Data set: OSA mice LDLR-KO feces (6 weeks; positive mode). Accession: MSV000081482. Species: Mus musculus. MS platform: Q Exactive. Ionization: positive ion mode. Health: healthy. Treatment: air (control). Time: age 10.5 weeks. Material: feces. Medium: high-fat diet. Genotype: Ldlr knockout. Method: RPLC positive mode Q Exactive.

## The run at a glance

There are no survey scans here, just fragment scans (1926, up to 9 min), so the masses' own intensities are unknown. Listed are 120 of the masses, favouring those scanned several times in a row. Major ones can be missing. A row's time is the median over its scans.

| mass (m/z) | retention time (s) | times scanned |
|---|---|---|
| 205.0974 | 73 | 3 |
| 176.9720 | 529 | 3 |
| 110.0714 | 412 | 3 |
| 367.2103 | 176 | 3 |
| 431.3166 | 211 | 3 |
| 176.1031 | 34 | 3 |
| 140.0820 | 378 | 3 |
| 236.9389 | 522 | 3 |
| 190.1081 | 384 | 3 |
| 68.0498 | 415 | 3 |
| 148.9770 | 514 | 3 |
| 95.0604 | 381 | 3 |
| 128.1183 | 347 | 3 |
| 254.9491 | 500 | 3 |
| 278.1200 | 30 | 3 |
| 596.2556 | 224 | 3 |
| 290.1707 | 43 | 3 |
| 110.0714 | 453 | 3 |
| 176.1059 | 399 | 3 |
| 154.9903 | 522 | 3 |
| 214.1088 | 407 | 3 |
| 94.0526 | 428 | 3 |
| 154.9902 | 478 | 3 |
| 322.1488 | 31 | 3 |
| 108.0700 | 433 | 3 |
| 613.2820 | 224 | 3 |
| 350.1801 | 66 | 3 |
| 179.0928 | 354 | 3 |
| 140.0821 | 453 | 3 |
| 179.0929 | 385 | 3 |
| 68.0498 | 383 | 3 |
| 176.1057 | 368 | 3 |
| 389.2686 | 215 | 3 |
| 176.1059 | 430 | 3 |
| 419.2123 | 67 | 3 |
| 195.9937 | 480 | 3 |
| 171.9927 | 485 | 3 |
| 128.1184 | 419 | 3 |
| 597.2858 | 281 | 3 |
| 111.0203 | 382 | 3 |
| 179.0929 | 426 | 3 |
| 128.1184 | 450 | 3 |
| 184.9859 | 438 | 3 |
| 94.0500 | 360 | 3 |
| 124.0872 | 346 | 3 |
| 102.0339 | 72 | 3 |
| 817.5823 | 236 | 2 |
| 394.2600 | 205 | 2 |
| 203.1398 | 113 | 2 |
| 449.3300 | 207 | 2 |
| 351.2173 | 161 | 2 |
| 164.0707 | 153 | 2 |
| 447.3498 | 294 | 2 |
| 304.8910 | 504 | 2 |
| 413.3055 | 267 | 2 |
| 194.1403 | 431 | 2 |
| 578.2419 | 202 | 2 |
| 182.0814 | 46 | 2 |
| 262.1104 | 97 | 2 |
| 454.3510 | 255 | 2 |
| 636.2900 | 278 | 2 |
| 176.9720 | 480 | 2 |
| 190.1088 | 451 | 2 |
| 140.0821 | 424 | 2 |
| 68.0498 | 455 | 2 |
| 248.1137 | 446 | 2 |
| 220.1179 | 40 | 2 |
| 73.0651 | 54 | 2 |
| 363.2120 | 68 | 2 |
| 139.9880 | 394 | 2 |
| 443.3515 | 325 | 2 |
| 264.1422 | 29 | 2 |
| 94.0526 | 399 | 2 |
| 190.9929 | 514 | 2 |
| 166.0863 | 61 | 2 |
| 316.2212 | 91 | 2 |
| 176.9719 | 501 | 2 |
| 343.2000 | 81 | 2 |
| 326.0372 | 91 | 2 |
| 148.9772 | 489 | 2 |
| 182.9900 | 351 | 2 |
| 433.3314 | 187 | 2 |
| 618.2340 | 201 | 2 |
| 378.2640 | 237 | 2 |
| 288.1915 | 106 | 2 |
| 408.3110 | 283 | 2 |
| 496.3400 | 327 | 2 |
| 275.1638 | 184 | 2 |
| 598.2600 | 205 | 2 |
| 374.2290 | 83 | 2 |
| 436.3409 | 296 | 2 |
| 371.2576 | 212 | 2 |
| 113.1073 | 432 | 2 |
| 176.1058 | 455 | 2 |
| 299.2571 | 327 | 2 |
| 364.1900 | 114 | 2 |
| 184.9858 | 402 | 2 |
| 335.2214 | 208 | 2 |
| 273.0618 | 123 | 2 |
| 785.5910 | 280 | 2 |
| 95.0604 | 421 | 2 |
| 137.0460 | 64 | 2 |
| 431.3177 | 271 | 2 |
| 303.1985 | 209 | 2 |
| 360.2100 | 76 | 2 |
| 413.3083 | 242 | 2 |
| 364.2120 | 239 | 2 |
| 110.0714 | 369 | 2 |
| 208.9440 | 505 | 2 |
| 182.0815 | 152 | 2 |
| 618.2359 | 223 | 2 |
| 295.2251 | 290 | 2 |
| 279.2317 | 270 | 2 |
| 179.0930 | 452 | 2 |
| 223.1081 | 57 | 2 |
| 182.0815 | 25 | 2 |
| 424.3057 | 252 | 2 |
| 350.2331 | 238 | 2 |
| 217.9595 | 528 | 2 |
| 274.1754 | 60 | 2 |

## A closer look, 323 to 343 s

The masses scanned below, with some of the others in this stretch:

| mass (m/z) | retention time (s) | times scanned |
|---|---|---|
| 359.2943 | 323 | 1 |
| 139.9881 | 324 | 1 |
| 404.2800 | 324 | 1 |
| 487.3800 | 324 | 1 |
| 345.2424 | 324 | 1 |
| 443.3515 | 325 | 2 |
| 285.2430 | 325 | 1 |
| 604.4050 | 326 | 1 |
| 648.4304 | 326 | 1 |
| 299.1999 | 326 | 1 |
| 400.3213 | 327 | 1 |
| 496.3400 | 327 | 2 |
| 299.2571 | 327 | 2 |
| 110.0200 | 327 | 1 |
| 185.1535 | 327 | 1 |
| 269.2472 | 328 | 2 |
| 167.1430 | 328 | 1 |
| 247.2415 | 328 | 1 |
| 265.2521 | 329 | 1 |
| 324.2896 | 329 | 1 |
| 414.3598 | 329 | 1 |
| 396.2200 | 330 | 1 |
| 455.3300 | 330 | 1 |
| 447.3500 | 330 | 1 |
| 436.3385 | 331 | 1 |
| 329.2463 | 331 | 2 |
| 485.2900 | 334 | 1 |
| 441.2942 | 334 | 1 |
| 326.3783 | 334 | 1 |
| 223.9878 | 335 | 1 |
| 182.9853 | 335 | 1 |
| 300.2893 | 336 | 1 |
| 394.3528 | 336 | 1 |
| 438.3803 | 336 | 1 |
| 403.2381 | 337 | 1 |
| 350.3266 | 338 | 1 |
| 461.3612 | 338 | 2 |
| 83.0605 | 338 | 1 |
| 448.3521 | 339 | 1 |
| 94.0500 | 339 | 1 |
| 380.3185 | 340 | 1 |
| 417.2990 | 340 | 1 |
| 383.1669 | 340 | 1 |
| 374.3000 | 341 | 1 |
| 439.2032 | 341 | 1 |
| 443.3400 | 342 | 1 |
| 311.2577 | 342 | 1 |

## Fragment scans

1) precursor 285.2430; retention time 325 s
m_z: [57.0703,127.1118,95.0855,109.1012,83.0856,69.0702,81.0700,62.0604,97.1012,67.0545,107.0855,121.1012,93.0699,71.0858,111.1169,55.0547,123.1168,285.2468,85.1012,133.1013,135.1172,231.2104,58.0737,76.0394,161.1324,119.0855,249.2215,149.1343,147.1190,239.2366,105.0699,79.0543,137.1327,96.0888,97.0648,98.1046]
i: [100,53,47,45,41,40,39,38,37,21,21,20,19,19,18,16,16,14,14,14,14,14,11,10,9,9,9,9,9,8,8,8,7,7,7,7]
Ion formula C17H33O3+; adduct and structure open. Estimated probability 1.00.
Fragment ions: 55.0547: C4H7+; 57.0703: C4H9+; 67.0545: C5H7+; 69.0702: C5H9+; 71.0858: C5H11+; 79.0543: C6H7+; 81.0700: C6H9+; 83.0856: C6H11+; 85.1012: C6H13+; 93.0699: C7H9+; 95.0855: C7H11+; 97.0648: C6H9O+; 97.1012: C7H13+; 105.0699: C8H9+; 107.0855: C8H11+; 109.1012: C8H13+; 111.1169: C8H15+; 119.0855: C9H11+; 121.1012: C9H13+; 123.1168: C9H15+; 127.1118: C8H15O+; 133.1013: C10H13+; 135.1172: C10H15+; 137.1327: C10H17+; 231.2104: C17H27+; 239.2366: C16H31O+; 249.2215: C17H29O+

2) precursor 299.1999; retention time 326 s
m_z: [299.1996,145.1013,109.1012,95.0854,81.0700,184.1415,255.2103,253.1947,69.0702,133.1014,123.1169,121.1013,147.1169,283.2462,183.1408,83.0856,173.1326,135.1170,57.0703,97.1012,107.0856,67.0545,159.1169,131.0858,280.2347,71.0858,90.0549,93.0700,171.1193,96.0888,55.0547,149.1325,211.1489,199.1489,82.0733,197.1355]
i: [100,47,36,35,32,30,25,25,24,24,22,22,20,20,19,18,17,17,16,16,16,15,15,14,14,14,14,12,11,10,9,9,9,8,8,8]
Ion formula C20H27O2+; adduct and structure open. Estimated probability 1.00.
Fragment ions: 55.0547: C4H7+; 57.0703: C4H9+; 67.0545: C5H7+; 69.0702: C5H9+; 71.0858: C5H11+; 81.0700: C6H9+; 83.0856: C6H11+; 93.0700: C7H9+; 95.0854: C7H11+; 97.1012: C7H13+; 107.0856: C8H11+; 109.1012: C8H13+; 121.1013: C9H13+; 123.1169: C9H15+; 131.0858: C10H11+; 133.1014: C10H13+; 135.1170: C10H15+; 145.1013: C11H13+; 147.1169: C11H15+; 149.1325: C11H17+; 159.1169: C12H15+; 173.1326: C13H17+; 199.1489: C15H19+; 211.1489: C16H19+; 253.1947: C19H25+; 255.2103: C19H27+; 299.1996: precursor
Chance of each structure for C20H28O3 [M+H-H2O]+: hydroxyretinoate, CC(C=CC1=C(C)C(O)CCC1(C)C)=CC=CC(C)=CC(=O)O 0.12; not listed 0.88

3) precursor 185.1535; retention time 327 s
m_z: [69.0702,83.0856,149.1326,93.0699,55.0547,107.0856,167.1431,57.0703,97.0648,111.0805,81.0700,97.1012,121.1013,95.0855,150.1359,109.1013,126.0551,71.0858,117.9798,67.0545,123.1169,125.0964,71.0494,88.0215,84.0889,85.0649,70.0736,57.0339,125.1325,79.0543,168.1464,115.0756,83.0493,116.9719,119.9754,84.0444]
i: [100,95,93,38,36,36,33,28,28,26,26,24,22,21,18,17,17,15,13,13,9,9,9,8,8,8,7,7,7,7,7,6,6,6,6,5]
[M+H]+ of C11H20O2; probably delta-Undecalactone, CCCCCCC1CCCC(=O)O1 or a near isomer. Estimated probability 0.80.
Fragment ions: 55.0547: C4H7+; 57.0339: C3H5O+; 57.0703: C4H9+; 67.0545: C5H7+; 69.0702: C5H9+; 71.0494: C4H7O+; 71.0858: C5H11+; 79.0543: C6H7+; 81.0700: C6H9+; 83.0493: C5H7O+; 83.0856: C6H11+; 85.0649: C5H9O+; 93.0699: C7H9+; 95.0855: C7H11+; 97.0648: C6H9O+; 97.1012: C7H13+; 107.0856: C8H11+; 109.1013: C8H13+; 111.0805: C7H11O+; 115.0756: C6H11O2+; 121.1013: C9H13+; 123.1169: C9H15+; 125.0964: C8H13O+; 125.1325: C9H17+; 149.1326: C11H17+; 167.1431: C11H19O+
Chance of each structure: delta-Undecalactone, CCCCCCC1CCCC(=O)O1 as [M+H]+ 0.21; 11-hydroxyundecanoic acid, O=C(O)CCCCCCCCCCO as [M+H-H2O]+ 0.06; CCCCCCC1(C)CCC(=O)O1 as [M+H]+ 0.04; not listed 0.69

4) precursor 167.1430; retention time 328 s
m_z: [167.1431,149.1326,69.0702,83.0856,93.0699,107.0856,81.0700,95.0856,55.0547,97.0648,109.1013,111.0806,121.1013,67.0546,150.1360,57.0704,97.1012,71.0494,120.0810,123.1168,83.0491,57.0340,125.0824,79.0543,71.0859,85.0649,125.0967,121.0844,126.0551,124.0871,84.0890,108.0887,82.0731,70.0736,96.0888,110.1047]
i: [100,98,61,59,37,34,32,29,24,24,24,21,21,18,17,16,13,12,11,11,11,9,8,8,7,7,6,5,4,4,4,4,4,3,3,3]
Elutes with scan 3, and together they fit one molecule, C11H20O2, as [M+H]+ there and [M+H-H2O]+ here. The ion is then C11H19O+.
Fragment ions: 55.0547: C4H7+; 57.0340: C3H5O+; 57.0704: C4H9+; 67.0546: C5H7+; 69.0702: C5H9+; 71.0494: C4H7O+; 71.0859: C5H11+; 79.0543: C6H7+; 81.0700: C6H9+; 83.0491: C5H7O+; 83.0856: C6H11+; 85.0649: C5H9O+; 93.0699: C7H9+; 95.0856: C7H11+; 97.0648: C6H9O+; 97.1012: C7H13+; 107.0856: C8H11+; 109.1013: C8H13+; 111.0806: C7H11O+; 121.1013: C9H13+; 123.1168: C9H15+; 125.0967: C8H13O+; 149.1326: C11H17+; 167.1431: precursor

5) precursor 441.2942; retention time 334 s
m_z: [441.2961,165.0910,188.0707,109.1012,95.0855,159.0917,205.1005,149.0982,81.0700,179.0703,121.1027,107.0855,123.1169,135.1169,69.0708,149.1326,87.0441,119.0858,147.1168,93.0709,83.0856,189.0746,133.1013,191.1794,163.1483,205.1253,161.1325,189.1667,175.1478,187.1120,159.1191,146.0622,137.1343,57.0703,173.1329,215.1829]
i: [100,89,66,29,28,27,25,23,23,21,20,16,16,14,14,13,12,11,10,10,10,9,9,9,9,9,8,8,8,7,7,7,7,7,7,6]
Best ion formula, uncertain: C26H42NaO4+. Another ion of the same compound would help confirm this. Estimated probability 0.68.
Fragment ions: 57.0703: C4H9+; 69.0708: C5H9+; 81.0700: C6H9+; 83.0856: C6H11+; 87.0441: C4H7O2+; 93.0709: C7H9+; 95.0855: C7H11+; 107.0855: C8H11+; 109.1012: C8H13+; 119.0858: C9H11+; 123.1169: C9H15+; 133.1013: C10H13+; 135.1169: C10H15+; 147.1168: C11H15+; 149.1326: C11H17+; 161.1325: C12H17+; 163.1483: C12H19+; 165.0910: C10H13O2+; 173.1329: C13H17+; 175.1478: C13H19+; 179.0703: C10H11O3+; 187.1120: C13H15O+; 191.1794: C14H23+; 205.1005: C16H13+; 441.2961: precursor

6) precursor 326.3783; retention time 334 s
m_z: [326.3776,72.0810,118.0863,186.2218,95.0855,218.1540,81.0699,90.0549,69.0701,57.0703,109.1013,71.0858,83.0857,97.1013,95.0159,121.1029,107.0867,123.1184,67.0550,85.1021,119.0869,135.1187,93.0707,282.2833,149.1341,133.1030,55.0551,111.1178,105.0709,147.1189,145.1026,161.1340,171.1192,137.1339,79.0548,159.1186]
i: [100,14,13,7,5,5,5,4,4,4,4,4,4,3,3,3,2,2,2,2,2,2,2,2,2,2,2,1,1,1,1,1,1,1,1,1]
Best ion formula, uncertain: C22H48N+. This scan alone may not settle the call.

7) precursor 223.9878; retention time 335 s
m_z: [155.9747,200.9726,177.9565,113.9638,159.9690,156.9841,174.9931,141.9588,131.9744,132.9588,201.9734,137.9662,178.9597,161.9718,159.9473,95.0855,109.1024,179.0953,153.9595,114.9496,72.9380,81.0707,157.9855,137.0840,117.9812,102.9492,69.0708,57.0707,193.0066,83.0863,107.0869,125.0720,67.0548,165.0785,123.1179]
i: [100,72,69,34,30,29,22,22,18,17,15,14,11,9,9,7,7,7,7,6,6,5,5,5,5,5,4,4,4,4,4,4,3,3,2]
Likely inorganic or metal-containing ion. Estimated probability 0.80.

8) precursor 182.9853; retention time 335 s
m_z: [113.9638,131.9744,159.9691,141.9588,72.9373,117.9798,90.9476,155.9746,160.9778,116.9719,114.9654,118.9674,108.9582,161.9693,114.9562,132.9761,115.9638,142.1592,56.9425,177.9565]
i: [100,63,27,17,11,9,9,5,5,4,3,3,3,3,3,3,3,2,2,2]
Likely inorganic or metal-containing ion. Estimated probability 0.80.

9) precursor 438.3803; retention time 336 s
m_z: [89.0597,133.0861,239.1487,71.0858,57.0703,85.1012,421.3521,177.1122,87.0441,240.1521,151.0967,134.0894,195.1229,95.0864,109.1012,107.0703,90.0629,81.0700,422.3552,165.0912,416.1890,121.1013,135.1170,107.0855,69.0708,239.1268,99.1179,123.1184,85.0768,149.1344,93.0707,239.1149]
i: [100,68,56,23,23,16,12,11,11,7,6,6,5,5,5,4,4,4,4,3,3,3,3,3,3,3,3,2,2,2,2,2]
Likely formula C23H48O6 ([M+NH4]+, ion C23H52NO6+). Estimated probability 0.88.
Fragment ions: 57.0703: C4H9+; 71.0858: C5H11+; 81.0700: C6H9+; 85.1012: C6H13+; 87.0441: C4H7O2+; 95.0864: C7H11+; 107.0703: C4H11O3+; 109.1012: C8H13+; 151.0967: C6H15O4+; 195.1229: C8H19O5+; 239.1487: C10H23O6+; 421.3521: C23H49O6+

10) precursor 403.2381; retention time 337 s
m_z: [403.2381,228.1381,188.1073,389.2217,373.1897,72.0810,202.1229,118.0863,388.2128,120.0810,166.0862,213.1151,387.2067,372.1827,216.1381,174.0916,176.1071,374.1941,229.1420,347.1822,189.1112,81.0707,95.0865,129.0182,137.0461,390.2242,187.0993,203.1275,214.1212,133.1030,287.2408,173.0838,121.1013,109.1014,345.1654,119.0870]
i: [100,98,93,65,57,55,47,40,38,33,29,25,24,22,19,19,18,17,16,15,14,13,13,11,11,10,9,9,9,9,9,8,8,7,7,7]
Candidate ion formulas, none certain: C26H31N2O2+ 0.58. The first would be C26H30N2O2 as [M+H]+. Assuming C26H31N2O2+: assigned product ions: 389.2217 C25H29N2O2+, 387.2067 C25H27N2O2+, 373.1897 C24H25N2O2+, 228.1381 C15H18NO+, 216.1381 C14H18NO+, 202.1229 C13H16NO+, 188.1073 C12H14NO+, 176.1071 C11H14NO+, 174.0916 C11H12NO+, 166.0862 C9H12NO2+, 121.1013 C9H13+, 120.0810 C8H10N+, 118.0863 C5H12NO2+, 109.1014 C8H13+, 95.0865 C7H11+, 81.0707 C6H9+, 72.0810 C4H10N+. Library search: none.

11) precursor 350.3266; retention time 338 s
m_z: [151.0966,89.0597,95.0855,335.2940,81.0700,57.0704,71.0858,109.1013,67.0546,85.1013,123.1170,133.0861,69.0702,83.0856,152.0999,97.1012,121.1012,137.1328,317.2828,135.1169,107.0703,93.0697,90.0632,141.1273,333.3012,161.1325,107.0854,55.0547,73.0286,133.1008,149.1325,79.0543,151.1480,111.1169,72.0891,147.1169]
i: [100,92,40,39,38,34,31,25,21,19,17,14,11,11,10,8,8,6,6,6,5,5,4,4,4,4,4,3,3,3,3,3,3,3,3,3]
Tentatively 2-[2-(2-tridecoxyethoxy)ethoxy]ethanol, CCCCCCCCCCCCCOCCOCCOCCO or a related isomer (C19H40O4, [M+NH4]+). Estimated probability 0.51.
Fragment ions: 57.0704: C4H9+; 67.0546: C5H7+; 69.0702: C5H9+; 71.0858: C5H11+; 81.0700: C6H9+; 83.0856: C6H11+; 85.1013: C6H13+; 93.0697: C7H9+; 95.0855: C7H11+; 97.1012: C7H13+; 107.0703: C4H11O3+; 107.0854: C8H11+; 109.1013: C8H13+; 121.1012: C9H13+; 123.1170: C9H15+; 135.1169: C10H15+; 137.1328: C10H17+; 141.1273: C9H17O+; 151.0966: C6H15O4+; 161.1325: C12H17+; 333.3012: C19H41O4+
Chance of each structure for C19H40O4 [M+NH4]+: 2-[2-(2-tridecoxyethoxy)ethoxy]ethanol, CCCCCCCCCCCCCOCCOCCOCCO 0.38; 2-[2-(2-tridecan-2-yloxyethoxy)ethoxy]ethanol, CCCCCCCCCCCC(C)OCCOCCOCCO 0.05; 2-[2-[2-(11-methyldodecoxy)ethoxy]ethoxy]ethanol, CC(C)CCCCCCCCCCOCCOCCOCCO 0.04; not listed 0.53

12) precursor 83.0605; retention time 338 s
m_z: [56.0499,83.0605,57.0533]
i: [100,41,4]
Likely formula C4H6N2 ([M+H]+, ion C4H7N2+). Estimated probability 0.95.
Fragment ions: 56.0499: C3H6N+; 83.0605: precursor
Chance of each structure for C4H6N2 [M+H]+: Fomepizole, Cc1cn[nH]c1 0.39; 4-methylimidazole, Cc1cnc[nH]1 0.09; not listed 0.52

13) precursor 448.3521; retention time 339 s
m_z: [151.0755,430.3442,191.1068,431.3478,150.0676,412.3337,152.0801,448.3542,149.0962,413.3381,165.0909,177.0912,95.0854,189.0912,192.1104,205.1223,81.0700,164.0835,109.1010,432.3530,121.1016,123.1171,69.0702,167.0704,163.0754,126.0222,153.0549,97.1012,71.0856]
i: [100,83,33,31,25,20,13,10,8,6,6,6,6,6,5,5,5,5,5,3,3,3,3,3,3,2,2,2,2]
Best ion formula, uncertain: C28H47O4+. What was isolated is the M+1 isotope of that ion. Estimated probability 0.63.

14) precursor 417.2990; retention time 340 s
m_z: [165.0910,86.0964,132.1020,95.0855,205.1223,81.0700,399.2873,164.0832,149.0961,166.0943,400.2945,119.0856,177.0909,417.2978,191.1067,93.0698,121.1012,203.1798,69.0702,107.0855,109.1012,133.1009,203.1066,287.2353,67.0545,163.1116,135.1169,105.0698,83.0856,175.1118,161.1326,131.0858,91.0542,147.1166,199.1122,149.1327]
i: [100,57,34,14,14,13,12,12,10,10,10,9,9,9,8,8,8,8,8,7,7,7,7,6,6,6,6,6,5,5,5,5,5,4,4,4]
Precursor loses H2O to 399.2873. Fragments with one fitting formula: 135.1169 C10H15+, 133.1009 C10H13+, 121.1012 C9H13+, 119.0856 C9H11+, 109.1012 C8H13+, 107.0855 C8H11+, 105.0698 C8H9+, 95.0855 C7H11+, 93.0698 C7H9+, 86.0964 C5H12N+, 83.0856 C6H11+, 81.0700 C6H9+, 69.0702 C5H9+, 67.0545 C5H7+. Candidate ion formulas, none certain: C21H41N2O6+ 0.15. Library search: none.

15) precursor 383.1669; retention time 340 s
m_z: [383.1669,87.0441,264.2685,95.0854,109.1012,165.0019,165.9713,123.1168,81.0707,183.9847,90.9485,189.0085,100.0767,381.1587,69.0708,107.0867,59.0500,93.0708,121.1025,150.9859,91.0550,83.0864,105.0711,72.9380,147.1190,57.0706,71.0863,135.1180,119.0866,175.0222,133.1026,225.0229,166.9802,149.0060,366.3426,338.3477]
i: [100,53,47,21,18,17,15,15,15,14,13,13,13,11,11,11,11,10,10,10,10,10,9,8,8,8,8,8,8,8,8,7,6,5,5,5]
Probably not a sample metabolite as such: iron adduct ion, FeC14H35N2O4S+. This scan alone may not settle the call. Estimated probability 0.75.

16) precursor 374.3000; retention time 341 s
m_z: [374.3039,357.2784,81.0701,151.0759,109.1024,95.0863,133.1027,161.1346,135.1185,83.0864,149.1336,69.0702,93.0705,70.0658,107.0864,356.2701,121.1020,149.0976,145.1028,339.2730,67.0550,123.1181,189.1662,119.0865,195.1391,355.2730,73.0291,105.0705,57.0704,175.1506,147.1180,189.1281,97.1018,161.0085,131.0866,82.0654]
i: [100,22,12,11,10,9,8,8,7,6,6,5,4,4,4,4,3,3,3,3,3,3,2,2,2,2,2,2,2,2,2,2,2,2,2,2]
Fragments with one fitting formula: 149.1336 C11H17+, 147.1180 C11H15+, 131.0866 C10H11+, 123.1181 C9H15+, 121.1020 C9H13+, 119.0865 C9H11+, 109.1024 C8H13+, 107.0864 C8H11+, 105.0705 C8H9+, 97.1018 C7H13+, 95.0863 C7H11+, 93.0705 C7H9+, 83.0864 C6H11+, 82.0654 C5H8N+, 81.0701 C6H9+, 73.0291 C3H5O2+, 70.0658 C4H8N+, 69.0702 C5H9+, 67.0550 C5H7+, 57.0704 C4H9+. No formula scored well. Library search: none.

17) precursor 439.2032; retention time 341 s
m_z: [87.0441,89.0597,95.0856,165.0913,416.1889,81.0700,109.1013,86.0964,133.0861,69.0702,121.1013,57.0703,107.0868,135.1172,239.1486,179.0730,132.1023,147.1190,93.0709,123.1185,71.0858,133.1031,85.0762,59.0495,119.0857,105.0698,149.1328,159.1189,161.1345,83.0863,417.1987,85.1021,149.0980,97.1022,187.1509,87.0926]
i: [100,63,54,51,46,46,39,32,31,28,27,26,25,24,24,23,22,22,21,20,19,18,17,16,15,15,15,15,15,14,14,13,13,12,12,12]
Fragments with one fitting formula: 149.1328 C11H17+, 135.1172 C10H15+, 121.1013 C9H13+, 119.0857 C9H11+, 109.1013 C8H13+, 107.0868 C8H11+, 105.0698 C8H9+, 97.1022 C7H13+, 95.0856 C7H11+, 93.0709 C7H9+, 89.0597 C4H9O2+, 87.0926 C4H11N2+, 87.0441 C4H7O2+, 86.0964 C5H12N+, 85.1021 C6H13+, 85.0762 C4H9N2+, 83.0863 C6H11+, 81.0700 C6H9+, 71.0858 C5H11+, 69.0702 C5H9+, 59.0495 C3H7O+, 57.0703 C4H9+. No formula scored well. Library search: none.

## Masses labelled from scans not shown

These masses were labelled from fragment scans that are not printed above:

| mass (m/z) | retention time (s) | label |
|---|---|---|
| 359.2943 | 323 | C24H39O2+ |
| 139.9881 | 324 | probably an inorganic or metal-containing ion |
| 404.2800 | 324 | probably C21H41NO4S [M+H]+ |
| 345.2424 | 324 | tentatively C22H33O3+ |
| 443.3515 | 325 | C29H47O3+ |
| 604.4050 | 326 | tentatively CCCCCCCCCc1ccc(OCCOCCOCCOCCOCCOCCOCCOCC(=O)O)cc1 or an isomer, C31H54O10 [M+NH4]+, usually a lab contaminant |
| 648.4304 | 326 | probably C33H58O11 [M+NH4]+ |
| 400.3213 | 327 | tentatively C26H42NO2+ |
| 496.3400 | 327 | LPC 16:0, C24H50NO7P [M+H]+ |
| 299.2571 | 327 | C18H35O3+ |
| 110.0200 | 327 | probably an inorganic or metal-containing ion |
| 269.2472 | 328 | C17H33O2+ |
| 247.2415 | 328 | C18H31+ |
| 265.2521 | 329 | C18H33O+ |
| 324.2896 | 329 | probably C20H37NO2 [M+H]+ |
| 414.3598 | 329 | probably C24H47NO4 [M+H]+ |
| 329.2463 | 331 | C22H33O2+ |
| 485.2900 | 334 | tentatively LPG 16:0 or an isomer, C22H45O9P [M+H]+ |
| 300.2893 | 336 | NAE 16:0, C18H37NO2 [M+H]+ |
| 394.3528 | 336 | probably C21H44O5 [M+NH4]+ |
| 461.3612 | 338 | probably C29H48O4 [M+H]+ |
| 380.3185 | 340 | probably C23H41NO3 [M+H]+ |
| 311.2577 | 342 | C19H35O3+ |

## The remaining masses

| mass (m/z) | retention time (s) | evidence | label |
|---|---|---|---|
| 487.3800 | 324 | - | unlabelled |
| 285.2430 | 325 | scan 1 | C17H33O3+ |
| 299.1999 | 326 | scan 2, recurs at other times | C20H27O2+ (perhaps background, or a peak's tail) |
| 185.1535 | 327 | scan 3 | likely delta-Undecalactone or an isomer, C11H20O2 [M+H]+ |
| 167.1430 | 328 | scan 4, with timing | probably [M+H-H2O]+ of the molecule that gives 185.1535 (likely delta-Undecalactone or an isomer) |
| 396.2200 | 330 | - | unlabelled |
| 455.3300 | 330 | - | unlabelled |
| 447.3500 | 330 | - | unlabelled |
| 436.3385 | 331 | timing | probably [M+Na]+ of the molecule that gives 414.3598 (C24H47NO4) |
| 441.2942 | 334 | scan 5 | tentatively C26H42NaO4+ |
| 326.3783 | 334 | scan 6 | tentatively C22H48N+ |
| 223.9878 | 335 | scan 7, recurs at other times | probably an inorganic or metal-containing ion (perhaps background, or a peak's tail) |
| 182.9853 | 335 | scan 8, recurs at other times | probably an inorganic or metal-containing ion (perhaps background, or a peak's tail) |
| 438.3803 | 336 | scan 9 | probably C23H48O6 [M+NH4]+ |
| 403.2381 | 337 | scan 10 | unlabelled |
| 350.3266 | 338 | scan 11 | tentatively 2-[2-(2-tridecoxyethoxy)ethoxy]ethanol or an isomer, C19H40O4 [M+NH4]+, usually a lab contaminant |
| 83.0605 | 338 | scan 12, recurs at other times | probably C4H6N2 [M+H]+ (perhaps background, or a peak's tail) |
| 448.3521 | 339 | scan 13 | perhaps an isotope peak of C28H47O4+ |
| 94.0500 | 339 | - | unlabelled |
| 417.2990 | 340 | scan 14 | unlabelled |
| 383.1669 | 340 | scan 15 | probably an iron adduct ion |
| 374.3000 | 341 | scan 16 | unlabelled |
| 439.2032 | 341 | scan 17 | unlabelled |
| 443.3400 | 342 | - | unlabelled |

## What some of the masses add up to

- At 327 s, 2 masses probably come from one molecule, likely delta-Undecalactone or an isomer (C11H20O2): 185.1535 [M+H]+ and 167.1430 [M+H-H2O]+.
- At 329 s, 2 masses probably come from one molecule, C24H47NO4: 414.3598 [M+H]+ and 436.3385 [M+Na]+.